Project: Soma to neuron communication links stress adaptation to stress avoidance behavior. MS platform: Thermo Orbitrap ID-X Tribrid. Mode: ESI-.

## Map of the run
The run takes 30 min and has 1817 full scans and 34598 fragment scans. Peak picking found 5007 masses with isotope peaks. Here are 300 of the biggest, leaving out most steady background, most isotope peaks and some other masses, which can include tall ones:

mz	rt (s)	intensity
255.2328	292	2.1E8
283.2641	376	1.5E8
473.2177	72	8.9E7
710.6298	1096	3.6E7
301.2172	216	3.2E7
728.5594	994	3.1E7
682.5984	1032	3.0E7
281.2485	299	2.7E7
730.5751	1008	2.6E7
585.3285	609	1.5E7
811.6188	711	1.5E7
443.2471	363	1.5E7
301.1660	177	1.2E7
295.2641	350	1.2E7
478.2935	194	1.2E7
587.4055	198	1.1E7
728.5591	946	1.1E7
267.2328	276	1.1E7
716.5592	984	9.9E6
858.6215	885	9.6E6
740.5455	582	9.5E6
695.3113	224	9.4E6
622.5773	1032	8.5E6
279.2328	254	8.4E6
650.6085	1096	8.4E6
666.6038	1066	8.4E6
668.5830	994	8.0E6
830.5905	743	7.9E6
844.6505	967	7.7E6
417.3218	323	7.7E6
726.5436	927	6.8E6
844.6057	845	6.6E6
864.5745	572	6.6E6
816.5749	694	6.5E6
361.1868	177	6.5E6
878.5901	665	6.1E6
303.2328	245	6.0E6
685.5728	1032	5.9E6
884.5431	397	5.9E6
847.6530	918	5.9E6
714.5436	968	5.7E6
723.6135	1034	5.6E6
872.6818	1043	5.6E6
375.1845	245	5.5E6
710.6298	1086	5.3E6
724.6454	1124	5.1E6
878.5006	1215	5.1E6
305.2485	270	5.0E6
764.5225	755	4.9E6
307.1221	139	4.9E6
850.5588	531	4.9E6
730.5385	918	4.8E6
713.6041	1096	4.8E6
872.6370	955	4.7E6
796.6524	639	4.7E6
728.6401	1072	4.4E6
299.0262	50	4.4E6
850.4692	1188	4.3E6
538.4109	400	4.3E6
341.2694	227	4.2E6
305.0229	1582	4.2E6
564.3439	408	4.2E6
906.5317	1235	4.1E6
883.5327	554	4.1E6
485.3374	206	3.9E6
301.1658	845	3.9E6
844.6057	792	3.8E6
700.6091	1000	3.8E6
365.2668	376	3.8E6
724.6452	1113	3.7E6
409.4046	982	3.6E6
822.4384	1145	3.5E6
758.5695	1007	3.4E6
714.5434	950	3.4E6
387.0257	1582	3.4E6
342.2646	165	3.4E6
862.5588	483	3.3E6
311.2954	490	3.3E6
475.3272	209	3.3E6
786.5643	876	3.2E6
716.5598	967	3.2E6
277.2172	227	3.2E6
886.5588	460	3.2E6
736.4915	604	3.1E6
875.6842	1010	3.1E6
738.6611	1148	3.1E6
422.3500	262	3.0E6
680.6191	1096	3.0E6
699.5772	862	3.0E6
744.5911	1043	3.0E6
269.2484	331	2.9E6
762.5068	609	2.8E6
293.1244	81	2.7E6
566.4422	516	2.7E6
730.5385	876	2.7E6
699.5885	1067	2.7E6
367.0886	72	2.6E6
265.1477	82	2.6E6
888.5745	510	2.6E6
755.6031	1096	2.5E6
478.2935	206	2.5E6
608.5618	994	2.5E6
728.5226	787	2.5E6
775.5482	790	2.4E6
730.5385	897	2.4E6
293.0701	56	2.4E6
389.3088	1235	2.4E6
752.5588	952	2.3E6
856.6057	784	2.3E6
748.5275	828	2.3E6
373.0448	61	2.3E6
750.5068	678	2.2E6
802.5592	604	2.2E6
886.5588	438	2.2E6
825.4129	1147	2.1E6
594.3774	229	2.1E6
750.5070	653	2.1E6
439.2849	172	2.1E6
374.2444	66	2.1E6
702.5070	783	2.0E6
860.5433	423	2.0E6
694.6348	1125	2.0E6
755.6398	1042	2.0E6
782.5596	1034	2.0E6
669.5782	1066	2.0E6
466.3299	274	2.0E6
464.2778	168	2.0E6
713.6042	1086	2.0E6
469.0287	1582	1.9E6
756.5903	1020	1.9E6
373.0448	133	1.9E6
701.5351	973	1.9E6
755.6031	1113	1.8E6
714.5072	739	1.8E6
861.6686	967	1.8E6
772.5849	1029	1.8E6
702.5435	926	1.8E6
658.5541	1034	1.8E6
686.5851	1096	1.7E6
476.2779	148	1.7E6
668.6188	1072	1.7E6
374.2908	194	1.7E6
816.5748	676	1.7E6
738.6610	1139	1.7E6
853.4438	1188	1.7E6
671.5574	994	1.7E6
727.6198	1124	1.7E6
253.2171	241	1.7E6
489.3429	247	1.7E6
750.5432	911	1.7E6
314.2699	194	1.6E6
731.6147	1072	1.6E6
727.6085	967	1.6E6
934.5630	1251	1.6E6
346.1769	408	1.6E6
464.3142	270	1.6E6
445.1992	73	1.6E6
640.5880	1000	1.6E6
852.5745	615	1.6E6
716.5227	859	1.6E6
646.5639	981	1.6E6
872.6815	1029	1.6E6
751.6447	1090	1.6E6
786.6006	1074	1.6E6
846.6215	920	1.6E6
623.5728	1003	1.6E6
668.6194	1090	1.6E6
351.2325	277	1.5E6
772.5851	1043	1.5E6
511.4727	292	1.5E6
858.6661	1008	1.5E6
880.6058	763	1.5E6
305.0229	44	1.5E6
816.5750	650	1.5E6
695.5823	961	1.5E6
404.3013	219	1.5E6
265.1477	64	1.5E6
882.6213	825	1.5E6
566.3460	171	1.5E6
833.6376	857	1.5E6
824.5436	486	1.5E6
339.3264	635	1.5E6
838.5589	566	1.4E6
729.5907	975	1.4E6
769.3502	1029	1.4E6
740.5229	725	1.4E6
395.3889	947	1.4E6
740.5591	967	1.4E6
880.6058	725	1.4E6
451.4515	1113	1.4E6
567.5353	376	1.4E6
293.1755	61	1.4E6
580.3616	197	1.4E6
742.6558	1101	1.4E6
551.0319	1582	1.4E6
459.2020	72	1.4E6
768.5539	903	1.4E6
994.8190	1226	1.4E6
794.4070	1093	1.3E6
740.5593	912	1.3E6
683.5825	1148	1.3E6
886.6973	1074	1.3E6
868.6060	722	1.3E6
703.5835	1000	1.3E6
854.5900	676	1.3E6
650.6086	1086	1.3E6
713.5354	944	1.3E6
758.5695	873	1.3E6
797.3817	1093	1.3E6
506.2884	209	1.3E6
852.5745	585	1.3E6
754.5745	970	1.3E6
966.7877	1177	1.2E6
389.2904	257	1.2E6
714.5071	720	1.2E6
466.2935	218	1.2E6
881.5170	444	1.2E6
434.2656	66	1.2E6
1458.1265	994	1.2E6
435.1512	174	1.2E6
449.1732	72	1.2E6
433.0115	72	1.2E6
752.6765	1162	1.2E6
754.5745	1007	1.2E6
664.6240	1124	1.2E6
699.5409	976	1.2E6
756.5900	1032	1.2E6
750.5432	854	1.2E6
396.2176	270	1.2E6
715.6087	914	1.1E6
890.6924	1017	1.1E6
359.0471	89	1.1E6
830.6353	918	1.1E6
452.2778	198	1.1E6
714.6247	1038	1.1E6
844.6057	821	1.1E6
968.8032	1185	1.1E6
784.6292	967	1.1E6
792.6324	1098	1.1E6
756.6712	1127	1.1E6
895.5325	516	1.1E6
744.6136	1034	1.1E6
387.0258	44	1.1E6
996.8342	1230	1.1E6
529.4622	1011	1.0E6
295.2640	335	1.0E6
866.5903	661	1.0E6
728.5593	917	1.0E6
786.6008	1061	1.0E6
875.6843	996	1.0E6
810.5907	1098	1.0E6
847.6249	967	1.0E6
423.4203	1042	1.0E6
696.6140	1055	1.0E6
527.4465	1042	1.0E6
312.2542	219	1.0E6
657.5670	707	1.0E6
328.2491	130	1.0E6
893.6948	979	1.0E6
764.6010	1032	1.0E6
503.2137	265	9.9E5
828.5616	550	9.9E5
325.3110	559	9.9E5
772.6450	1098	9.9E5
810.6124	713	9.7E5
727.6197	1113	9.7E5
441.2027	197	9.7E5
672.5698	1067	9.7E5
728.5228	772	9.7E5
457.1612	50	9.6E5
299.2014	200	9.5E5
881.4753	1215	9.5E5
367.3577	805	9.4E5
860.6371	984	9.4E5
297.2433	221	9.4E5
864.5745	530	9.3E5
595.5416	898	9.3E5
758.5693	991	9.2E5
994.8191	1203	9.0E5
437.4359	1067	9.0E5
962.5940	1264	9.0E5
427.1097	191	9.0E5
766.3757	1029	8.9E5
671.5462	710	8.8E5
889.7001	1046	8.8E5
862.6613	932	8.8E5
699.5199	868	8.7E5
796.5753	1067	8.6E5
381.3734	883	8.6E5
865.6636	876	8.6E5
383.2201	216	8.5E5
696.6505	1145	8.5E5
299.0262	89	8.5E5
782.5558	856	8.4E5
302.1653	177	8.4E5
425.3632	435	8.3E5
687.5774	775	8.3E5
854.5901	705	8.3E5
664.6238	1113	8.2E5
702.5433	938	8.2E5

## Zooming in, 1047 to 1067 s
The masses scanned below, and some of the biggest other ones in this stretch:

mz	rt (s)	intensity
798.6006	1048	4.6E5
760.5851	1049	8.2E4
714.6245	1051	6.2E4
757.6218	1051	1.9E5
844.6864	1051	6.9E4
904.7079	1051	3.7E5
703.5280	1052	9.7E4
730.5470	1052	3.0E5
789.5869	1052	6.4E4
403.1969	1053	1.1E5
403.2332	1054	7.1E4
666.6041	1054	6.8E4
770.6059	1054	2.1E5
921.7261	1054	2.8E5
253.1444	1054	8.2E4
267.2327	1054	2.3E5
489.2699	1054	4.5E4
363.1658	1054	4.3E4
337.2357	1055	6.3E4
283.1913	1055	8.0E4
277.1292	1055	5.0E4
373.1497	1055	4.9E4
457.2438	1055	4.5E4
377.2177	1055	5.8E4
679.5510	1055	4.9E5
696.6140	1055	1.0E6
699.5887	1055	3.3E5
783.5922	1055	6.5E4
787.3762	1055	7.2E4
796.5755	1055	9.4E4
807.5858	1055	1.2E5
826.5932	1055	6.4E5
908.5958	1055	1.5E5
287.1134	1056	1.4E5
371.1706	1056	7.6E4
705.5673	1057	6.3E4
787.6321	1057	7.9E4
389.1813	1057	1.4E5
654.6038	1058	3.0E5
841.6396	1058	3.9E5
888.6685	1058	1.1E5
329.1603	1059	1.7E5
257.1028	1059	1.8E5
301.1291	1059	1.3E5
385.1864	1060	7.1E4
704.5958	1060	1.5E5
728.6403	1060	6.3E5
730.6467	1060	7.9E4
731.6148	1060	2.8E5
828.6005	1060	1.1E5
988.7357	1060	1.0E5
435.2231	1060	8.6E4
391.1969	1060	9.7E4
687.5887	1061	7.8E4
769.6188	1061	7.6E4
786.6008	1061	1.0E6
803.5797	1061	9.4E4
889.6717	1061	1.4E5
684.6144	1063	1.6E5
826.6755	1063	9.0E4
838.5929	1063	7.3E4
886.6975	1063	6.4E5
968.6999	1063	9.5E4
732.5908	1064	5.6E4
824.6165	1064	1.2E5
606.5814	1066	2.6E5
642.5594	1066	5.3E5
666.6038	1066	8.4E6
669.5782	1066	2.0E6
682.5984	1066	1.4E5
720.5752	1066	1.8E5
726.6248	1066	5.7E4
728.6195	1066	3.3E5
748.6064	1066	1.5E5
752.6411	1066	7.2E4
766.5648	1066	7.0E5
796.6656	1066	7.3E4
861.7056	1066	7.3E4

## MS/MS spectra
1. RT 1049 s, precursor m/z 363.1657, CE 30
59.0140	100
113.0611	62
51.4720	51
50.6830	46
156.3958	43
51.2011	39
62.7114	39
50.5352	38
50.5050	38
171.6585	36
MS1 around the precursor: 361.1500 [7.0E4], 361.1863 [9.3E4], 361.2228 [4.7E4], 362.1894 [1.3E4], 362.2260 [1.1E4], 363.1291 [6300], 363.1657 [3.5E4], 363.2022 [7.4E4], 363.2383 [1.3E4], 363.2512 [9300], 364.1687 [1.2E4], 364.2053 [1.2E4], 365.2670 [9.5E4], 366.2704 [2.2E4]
Ion formula C16H27O9-; adduct and structure open. Much of the strong signal is not assigned to this ion. The spectrum may be mixed.

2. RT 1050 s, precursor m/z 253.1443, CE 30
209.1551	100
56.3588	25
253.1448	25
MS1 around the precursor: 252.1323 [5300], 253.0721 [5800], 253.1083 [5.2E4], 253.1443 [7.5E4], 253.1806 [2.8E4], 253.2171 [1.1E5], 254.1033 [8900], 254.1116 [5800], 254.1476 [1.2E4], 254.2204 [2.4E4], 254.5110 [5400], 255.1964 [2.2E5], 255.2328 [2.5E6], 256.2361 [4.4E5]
Ion C14H21O4-, likely [M-H]- of C14H22O4; structure open. A better scan would help confirm this. The spectrum may be mixed.
Possible structures for C14H22O4 [M-H]- (probability):
- C=C1C(=O)OC(CCCCCCCC)C1C(=O)O (0.25)
- not listed (0.75)
Peak assignments:
- 209.1551: C13H21O2- (loss of CO2)
- 253.1448: C14H21O4- precursor

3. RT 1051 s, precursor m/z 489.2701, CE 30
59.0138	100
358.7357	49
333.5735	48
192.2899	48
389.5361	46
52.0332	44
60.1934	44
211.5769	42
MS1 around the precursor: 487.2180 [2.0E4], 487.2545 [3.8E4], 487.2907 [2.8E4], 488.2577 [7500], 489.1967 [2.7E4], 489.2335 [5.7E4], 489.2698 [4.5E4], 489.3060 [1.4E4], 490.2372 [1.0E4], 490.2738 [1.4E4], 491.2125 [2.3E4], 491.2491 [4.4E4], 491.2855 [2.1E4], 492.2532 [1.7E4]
Ion formula probably C24H41O10-. A better scan would help confirm this. Much of the strong signal is not assigned to this ion. The spectrum may be mixed.

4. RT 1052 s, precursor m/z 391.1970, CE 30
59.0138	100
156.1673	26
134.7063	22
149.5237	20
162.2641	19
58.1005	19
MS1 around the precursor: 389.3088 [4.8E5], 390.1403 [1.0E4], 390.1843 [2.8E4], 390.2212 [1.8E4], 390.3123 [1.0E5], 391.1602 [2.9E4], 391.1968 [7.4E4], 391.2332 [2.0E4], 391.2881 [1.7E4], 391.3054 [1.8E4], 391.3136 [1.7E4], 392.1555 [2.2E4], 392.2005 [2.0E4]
Ion formula C18H31O9-; adduct and structure open. A better scan would help confirm this. Much of the strong signal is not assigned to this ion. The spectrum may be mixed.

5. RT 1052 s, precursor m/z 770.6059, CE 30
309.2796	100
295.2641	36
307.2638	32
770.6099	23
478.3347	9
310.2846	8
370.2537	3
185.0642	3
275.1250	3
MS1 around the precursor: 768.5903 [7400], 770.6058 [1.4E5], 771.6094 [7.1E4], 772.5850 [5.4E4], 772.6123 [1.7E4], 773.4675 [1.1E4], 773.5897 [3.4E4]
Ion formula probably C44H85NO7P-.
Peak assignments:
- 295.2641: C19H35O2-
- 307.2638: C20H35O2-
- 309.2796: C20H37O2-
- 770.6099: C44H85NO7P- precursor

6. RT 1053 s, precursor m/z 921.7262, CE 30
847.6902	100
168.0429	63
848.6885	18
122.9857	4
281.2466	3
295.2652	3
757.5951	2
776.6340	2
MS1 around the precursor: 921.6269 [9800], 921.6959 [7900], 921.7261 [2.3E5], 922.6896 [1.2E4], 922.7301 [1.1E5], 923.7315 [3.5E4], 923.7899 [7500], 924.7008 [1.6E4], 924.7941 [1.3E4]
A weak lead: SM 43:0;O4, C48H99N2O8P, [M+CH3COO]-.
Peak assignments:
- 168.0429: C4H11NO4P-
- 847.6902: C47H96N2O8P- (loss of C3H6O2)

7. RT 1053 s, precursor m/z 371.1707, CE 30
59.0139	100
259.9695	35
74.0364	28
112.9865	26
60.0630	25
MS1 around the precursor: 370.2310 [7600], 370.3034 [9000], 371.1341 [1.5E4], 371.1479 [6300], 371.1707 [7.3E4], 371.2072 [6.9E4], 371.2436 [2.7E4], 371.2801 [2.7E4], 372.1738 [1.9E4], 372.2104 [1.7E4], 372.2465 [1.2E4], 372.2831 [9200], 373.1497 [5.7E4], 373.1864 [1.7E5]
Ion formula C18H27O8-; adduct and structure open. A better scan would help confirm this. The spectrum may be mixed.
Peak assignments:
- 59.0139: C2H3O2-

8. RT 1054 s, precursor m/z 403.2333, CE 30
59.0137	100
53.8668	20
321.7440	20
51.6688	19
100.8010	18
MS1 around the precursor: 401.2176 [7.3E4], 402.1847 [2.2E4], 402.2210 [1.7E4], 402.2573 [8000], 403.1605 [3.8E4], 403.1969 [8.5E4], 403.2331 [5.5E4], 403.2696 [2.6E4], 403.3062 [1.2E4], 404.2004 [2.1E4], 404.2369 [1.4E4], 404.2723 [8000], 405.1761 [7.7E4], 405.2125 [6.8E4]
Ion formula C20H35O8-; adduct and structure open. A better scan would help confirm this. The spectrum may be mixed.
Peak assignments:
- 59.0137: C2H3O2-

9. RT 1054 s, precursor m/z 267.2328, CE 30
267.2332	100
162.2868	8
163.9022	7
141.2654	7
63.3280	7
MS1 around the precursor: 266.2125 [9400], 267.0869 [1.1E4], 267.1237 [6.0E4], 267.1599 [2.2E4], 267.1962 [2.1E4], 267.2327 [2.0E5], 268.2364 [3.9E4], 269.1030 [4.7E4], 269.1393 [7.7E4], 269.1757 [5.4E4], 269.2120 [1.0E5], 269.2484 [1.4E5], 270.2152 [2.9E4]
Ion formula probably C17H31O2-. A better scan would help confirm this.

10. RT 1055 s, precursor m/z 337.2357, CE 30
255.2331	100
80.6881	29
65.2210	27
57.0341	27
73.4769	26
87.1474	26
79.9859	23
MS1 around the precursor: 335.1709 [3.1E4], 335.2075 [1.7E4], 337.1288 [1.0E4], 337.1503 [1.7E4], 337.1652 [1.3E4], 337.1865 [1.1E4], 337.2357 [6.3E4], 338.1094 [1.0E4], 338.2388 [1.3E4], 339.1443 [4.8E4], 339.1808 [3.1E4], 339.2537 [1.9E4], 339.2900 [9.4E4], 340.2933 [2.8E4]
Ion formula probably C18H34NaO4-. Another ion of the same compound would help confirm this. Much of the strong signal is not assigned to this ion.

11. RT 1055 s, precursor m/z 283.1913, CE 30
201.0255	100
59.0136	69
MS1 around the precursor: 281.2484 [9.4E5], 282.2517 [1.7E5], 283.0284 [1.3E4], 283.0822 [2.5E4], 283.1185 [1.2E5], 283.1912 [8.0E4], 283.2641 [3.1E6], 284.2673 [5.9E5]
Ion formula probably C16H27O4-. The spectrum may be mixed.

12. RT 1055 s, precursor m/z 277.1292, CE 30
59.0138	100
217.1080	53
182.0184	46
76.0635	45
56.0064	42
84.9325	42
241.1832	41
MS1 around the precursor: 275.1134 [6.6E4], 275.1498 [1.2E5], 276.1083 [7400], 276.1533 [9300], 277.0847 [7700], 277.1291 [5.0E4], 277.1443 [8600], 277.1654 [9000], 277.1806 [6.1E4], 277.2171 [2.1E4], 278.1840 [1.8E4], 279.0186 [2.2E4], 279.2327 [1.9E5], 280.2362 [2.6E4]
Ion formula probably C12H21O7-. Another ion of the same compound would help confirm this. The spectrum may be mixed.

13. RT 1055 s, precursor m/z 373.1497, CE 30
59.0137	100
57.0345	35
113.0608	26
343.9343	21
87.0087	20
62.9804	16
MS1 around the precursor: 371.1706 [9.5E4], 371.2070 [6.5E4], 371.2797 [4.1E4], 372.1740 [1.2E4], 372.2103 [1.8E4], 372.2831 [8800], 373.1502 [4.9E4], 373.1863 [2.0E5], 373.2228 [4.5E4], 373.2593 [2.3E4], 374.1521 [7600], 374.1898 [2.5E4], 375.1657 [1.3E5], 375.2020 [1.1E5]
Ion formula probably C17H25O9-. A better scan would help confirm this. The spectrum may be mixed.
Peak assignments:
- 57.0345: C3H5O-
- 59.0137: C2H3O2-
- 87.0087: C3H3O3-
- 113.0608: C6H9O2-

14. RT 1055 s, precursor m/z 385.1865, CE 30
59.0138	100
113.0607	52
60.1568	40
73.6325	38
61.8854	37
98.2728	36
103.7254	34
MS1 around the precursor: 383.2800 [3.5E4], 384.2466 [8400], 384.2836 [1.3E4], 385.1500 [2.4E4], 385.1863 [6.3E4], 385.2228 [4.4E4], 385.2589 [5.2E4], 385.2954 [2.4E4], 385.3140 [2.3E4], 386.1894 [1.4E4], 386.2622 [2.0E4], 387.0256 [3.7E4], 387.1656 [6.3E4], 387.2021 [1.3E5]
Ion formula probably C19H29O8-. Another ion of the same compound would help confirm this. Much of the strong signal is not assigned to this ion. The spectrum may be mixed.

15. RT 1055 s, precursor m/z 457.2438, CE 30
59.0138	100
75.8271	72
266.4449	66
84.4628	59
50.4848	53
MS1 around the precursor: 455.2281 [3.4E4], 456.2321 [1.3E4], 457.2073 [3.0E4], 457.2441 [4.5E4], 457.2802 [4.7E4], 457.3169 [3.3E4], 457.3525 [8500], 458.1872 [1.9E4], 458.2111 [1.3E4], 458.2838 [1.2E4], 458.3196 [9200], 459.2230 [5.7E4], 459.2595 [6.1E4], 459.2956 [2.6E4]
Ion formula probably C23H37O9-. Another ion of the same compound would help confirm this. Much of the strong signal is not assigned to this ion. The spectrum may be mixed.

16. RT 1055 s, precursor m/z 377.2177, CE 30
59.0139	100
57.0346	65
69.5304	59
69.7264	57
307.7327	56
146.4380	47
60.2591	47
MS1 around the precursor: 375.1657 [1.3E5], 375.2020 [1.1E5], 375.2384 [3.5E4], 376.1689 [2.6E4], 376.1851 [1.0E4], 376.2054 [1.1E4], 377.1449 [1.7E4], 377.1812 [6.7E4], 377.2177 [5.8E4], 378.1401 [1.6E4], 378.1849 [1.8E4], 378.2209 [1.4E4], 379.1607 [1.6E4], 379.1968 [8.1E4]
Ion formula probably C18H33O8-. Much of the strong signal is not assigned to this ion. The spectrum may be mixed.

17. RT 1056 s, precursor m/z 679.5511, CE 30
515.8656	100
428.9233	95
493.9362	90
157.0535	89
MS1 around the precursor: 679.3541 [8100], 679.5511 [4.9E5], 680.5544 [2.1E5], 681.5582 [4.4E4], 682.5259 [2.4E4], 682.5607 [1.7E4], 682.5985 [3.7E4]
Likely inorganic or metal-containing ion.

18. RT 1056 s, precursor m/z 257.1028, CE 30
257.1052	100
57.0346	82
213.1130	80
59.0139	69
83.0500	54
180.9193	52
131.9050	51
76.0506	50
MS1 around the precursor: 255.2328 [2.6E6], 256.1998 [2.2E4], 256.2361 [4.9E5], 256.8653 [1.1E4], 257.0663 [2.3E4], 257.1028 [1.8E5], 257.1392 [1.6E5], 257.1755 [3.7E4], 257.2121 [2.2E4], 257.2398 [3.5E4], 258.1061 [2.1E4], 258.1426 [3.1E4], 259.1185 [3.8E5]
Ion formula probably C12H17O6-. The spectrum may be mixed.
Possible structures for C12H18O6 [M-H]- (probability):
- CC(=O)OC1C(=O)CC2(COC(C)(C)O2)CC1O (0.10)
- not listed (0.90)
Peak assignments:
- 57.0346: C3H5O-
- 59.0139: C2H3O2-
- 83.0500: C5H7O-
- 213.1130: C11H17O4- (loss of CO2)
- 257.1052: C12H17O6- precursor

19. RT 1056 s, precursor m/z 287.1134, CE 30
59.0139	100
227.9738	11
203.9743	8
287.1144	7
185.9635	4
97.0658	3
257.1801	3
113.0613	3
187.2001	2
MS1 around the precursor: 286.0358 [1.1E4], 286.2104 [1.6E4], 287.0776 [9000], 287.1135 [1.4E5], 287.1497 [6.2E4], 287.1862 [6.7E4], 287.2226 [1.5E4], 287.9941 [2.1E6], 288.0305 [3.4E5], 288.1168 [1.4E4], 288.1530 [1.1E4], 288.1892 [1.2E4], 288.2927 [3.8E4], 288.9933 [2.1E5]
Ion formula probably C13H19O7-. The spectrum may be mixed.
Peak assignments:
- 59.0139: C2H3O2-
- 287.1144: C13H19O7- precursor

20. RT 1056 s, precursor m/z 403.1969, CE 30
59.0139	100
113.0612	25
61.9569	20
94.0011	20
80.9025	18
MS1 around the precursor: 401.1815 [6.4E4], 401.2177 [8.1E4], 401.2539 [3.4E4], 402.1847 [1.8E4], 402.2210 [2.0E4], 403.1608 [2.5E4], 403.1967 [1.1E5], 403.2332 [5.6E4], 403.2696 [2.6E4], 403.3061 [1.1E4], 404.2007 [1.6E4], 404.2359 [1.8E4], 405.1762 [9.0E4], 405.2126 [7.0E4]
Ion formula probably C19H31O9-. The spectrum may be mixed.
Peak assignments:
- 59.0139: C2H3O2-
- 113.0612: C6H9O2-

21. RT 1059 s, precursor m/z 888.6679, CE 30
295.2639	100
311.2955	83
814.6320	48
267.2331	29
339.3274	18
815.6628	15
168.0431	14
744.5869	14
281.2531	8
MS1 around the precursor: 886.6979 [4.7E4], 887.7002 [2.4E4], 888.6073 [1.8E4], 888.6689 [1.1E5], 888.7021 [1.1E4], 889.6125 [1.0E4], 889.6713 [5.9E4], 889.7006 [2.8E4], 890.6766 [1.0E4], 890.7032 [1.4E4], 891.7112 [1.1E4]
PC 19:1_20:0, C47H92NO8P, [M+CH3COO]-; phosphatidylcholine by its class-specific fragments.
Peak assignments:
- 168.0431: C4H11NO4P-
- 267.2331: C17H31O2-
- 295.2639: C19H35O2-
- 311.2955: C20H39O2-
- 339.3274: C22H43O2-
- 814.6320: C46H89NO8P- (loss of C3H6O2)

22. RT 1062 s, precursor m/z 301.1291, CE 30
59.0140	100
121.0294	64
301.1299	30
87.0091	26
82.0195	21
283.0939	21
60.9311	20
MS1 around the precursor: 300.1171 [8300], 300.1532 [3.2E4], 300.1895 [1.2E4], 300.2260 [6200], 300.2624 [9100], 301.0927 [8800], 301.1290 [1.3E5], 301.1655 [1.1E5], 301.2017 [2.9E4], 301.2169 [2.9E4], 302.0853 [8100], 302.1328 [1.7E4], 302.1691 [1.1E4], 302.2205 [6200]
Ion formula probably C14H21O7-. The spectrum may be mixed.
Peak assignments:
- 59.0140: C2H3O2-
- 87.0091: C3H3O3-
- 121.0294: C7H5O2-
- 301.1299: C14H21O7- precursor

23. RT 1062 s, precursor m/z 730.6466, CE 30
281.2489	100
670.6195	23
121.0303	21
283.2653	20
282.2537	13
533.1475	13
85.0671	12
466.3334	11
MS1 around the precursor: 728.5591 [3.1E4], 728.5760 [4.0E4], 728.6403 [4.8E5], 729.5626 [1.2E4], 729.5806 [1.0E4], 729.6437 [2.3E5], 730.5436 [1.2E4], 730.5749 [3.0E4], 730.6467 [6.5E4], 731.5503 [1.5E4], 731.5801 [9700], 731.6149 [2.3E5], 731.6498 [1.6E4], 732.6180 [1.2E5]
A weak lead: Cer 41:0;O4, C41H83NO5, [M+CH3COO]-. The selected precursor is its M+2 isotope peak.

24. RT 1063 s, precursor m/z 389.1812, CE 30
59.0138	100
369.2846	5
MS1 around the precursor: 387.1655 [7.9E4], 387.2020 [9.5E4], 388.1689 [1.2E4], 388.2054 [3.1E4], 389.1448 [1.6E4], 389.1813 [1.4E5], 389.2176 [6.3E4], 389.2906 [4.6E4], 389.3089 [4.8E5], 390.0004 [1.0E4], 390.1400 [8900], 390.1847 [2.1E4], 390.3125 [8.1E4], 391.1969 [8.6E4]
Ion formula probably C18H29O9-. The spectrum may be mixed.
Peak assignments:
- 59.0138: C2H3O2-

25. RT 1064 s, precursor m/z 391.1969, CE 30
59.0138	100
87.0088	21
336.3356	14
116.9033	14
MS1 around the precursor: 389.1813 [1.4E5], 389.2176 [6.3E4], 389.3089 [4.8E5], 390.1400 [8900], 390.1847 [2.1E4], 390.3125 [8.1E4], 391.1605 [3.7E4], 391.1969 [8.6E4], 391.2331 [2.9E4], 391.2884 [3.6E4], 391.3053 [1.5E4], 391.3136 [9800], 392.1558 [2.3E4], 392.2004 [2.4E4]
Ion formula probably C18H31O9-. The spectrum may be mixed.
Peak assignments:
- 59.0138: C2H3O2-
- 87.0088: C3H3O3-

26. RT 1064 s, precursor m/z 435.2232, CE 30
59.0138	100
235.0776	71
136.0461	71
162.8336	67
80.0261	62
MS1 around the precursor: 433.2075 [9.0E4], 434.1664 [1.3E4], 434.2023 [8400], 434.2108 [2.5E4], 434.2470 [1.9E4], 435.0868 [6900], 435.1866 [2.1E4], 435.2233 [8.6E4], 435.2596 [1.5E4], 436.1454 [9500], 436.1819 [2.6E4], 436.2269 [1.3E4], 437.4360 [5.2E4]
Ion formula C20H35O10-; adduct and structure open. Another ion of the same compound would help confirm this.

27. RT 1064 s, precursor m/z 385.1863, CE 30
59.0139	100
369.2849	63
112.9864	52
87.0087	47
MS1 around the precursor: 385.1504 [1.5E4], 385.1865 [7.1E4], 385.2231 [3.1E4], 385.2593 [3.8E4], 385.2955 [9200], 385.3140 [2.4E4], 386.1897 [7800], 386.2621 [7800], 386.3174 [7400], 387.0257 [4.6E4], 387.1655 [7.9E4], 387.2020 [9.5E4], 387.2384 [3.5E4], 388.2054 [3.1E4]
Ion formula probably C19H29O8-. A better scan would help confirm this. The spectrum may be mixed.
Peak assignments:
- 59.0139: C2H3O2-
- 87.0087: C3H3O3-

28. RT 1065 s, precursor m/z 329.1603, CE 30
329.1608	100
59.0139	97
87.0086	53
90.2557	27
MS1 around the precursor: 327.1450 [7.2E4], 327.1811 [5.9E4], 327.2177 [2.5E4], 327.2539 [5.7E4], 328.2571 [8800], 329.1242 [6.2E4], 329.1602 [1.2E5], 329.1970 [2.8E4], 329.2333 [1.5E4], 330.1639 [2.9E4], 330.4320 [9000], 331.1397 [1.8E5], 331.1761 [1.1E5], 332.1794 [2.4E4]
Ion formula C16H25O7-; adduct and structure open. A better scan would help confirm this.
Peak assignments:
- 59.0139: C2H3O2-
- 87.0086: C3H3O3-
- 329.1608: C16H25O7- precursor

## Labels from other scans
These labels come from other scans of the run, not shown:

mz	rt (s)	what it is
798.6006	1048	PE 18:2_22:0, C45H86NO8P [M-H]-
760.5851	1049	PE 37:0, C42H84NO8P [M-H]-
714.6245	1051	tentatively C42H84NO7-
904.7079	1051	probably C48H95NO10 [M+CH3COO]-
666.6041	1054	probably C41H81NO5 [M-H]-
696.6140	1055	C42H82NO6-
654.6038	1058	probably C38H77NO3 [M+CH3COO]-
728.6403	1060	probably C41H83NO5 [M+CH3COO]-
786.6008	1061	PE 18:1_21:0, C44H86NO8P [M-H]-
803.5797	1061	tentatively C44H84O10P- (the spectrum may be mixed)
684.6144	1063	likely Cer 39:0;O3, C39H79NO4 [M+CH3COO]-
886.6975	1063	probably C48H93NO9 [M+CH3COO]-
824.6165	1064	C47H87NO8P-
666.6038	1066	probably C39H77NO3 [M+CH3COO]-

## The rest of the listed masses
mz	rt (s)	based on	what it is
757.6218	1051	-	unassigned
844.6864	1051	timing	probably [M-H]- of the molecule that gives 904.7079 (C48H95NO10)
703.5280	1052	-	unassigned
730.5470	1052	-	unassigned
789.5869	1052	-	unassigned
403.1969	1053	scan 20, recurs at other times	tentatively C19H31O9- (the spectrum may be mixed) (perhaps background, or a peak's tail)
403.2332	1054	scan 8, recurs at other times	probably C20H35O8- (the spectrum may be mixed) (perhaps background, or a peak's tail)
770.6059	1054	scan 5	tentatively C44H85NO7P-
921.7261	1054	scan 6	tentatively SM 43:0;O4, C48H99N2O8P [M+CH3COO]-
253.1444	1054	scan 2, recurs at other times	probably C14H22O4 [M-H]- (the spectrum may be mixed) (perhaps background, or a peak's tail)
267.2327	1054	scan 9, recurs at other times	tentatively C17H31O2- (perhaps background, or a peak's tail)
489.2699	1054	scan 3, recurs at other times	tentatively C24H41O10- (the spectrum may be mixed) (perhaps background, or a peak's tail)
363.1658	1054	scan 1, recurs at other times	probably C16H27O9- (the spectrum may be mixed) (perhaps background, or a peak's tail)
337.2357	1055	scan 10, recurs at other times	tentatively C18H34NaO4- (the spectrum may be mixed) (perhaps background, or a peak's tail)
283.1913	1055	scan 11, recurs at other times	tentatively C16H27O4- (the spectrum may be mixed) (perhaps background, or a peak's tail)
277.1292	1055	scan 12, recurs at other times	tentatively C12H21O7- (the spectrum may be mixed) (perhaps background, or a peak's tail)
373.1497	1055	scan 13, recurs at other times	tentatively C17H25O9- (the spectrum may be mixed) (perhaps background, or a peak's tail)
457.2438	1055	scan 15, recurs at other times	tentatively C23H37O9- (the spectrum may be mixed) (perhaps background, or a peak's tail)
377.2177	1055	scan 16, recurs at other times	tentatively C18H33O8- (the spectrum may be mixed) (perhaps background, or a peak's tail)
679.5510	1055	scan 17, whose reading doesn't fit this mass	unassigned
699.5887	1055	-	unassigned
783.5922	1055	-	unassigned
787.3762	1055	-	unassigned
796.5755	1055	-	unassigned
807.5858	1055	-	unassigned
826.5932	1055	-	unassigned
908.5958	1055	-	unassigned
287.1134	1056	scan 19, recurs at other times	tentatively C13H19O7- (the spectrum may be mixed) (perhaps background, or a peak's tail)
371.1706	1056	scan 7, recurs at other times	probably C18H27O8- (the spectrum may be mixed) (perhaps background, or a peak's tail)
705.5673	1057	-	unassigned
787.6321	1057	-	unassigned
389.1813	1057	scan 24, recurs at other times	tentatively C18H29O9- (the spectrum may be mixed) (perhaps background, or a peak's tail)
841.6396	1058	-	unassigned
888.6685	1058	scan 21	PC 19:1_20:0, C47H92NO8P [M+CH3COO]-
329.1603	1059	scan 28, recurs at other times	probably C16H25O7- (perhaps background, or a peak's tail)
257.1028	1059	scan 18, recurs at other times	tentatively C12H17O6- (the spectrum may be mixed) (perhaps background, or a peak's tail)
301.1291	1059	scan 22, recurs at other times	tentatively C14H21O7- (the spectrum may be mixed) (perhaps background, or a peak's tail)
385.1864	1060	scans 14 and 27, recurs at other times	tentatively C19H29O8- (the spectrum may be mixed) (perhaps background, or a peak's tail)
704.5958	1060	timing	probably [M+Cl]- of the molecule that gives 728.6403 (C41H83NO5)
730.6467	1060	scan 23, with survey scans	probably an isotope peak of 728.6403
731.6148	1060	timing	probably [M+NO3]- of the molecule that gives 728.6403 (C41H83NO5)
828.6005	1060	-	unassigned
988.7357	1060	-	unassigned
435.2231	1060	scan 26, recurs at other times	probably C20H35O10- (perhaps background, or a peak's tail)
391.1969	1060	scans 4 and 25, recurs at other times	probably C18H31O9- (the spectrum may be mixed) (perhaps background, or a peak's tail)
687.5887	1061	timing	probably [M+NO3]- of the molecule that gives 684.6144 (likely Cer 39:0;O3)
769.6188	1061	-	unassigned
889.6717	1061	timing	probably [M+NO3]- of the molecule that gives 886.6975 (C48H93NO9)
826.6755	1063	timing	probably [M-H]- of the molecule that gives 886.6975 (C48H93NO9)
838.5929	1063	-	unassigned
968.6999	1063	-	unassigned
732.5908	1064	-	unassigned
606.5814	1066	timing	probably [M-H]- of the molecule that gives 666.6038 (C39H77NO3)
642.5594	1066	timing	probably [M+Cl]- of the molecule that gives 666.6038 (C39H77NO3)
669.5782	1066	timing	probably [M+NO3]- of the molecule that gives 666.6038 (C39H77NO3)
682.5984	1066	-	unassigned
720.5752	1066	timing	probably [M+CF3COO]- of the molecule that gives 666.6038 (C39H77NO3)
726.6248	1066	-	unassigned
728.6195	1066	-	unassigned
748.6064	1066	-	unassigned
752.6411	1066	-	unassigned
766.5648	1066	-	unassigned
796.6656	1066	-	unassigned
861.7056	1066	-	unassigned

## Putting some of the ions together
- At 1051 s, 2 masses probably come from one molecule, C48H95NO10: 904.7079 [M+CH3COO]- and 844.6864 [M-H]-.
- At 1060 s, 3 masses probably come from one molecule, C41H83NO5: 728.6403 [M+CH3COO]-, 704.5958 [M+Cl]- and 731.6148 [M+NO3]-.
- At 1063 s, 2 masses probably come from one molecule, likely Cer 39:0;O3 (C39H79NO4): 684.6144 [M+CH3COO]- and 687.5887 [M+NO3]-.
- At 1063 s, 3 masses probably come from one molecule, C48H93NO9: 886.6975 [M+CH3COO]-, 826.6755 [M-H]- and 889.6717 [M+NO3]-.
- At 1066 s, 5 masses probably come from one molecule, C39H77NO3: 666.6038 [M+CH3COO]-, 606.5814 [M-H]-, 642.5594 [M+Cl]-, 669.5782 [M+NO3]- and 720.5752 [M+CF3COO]-.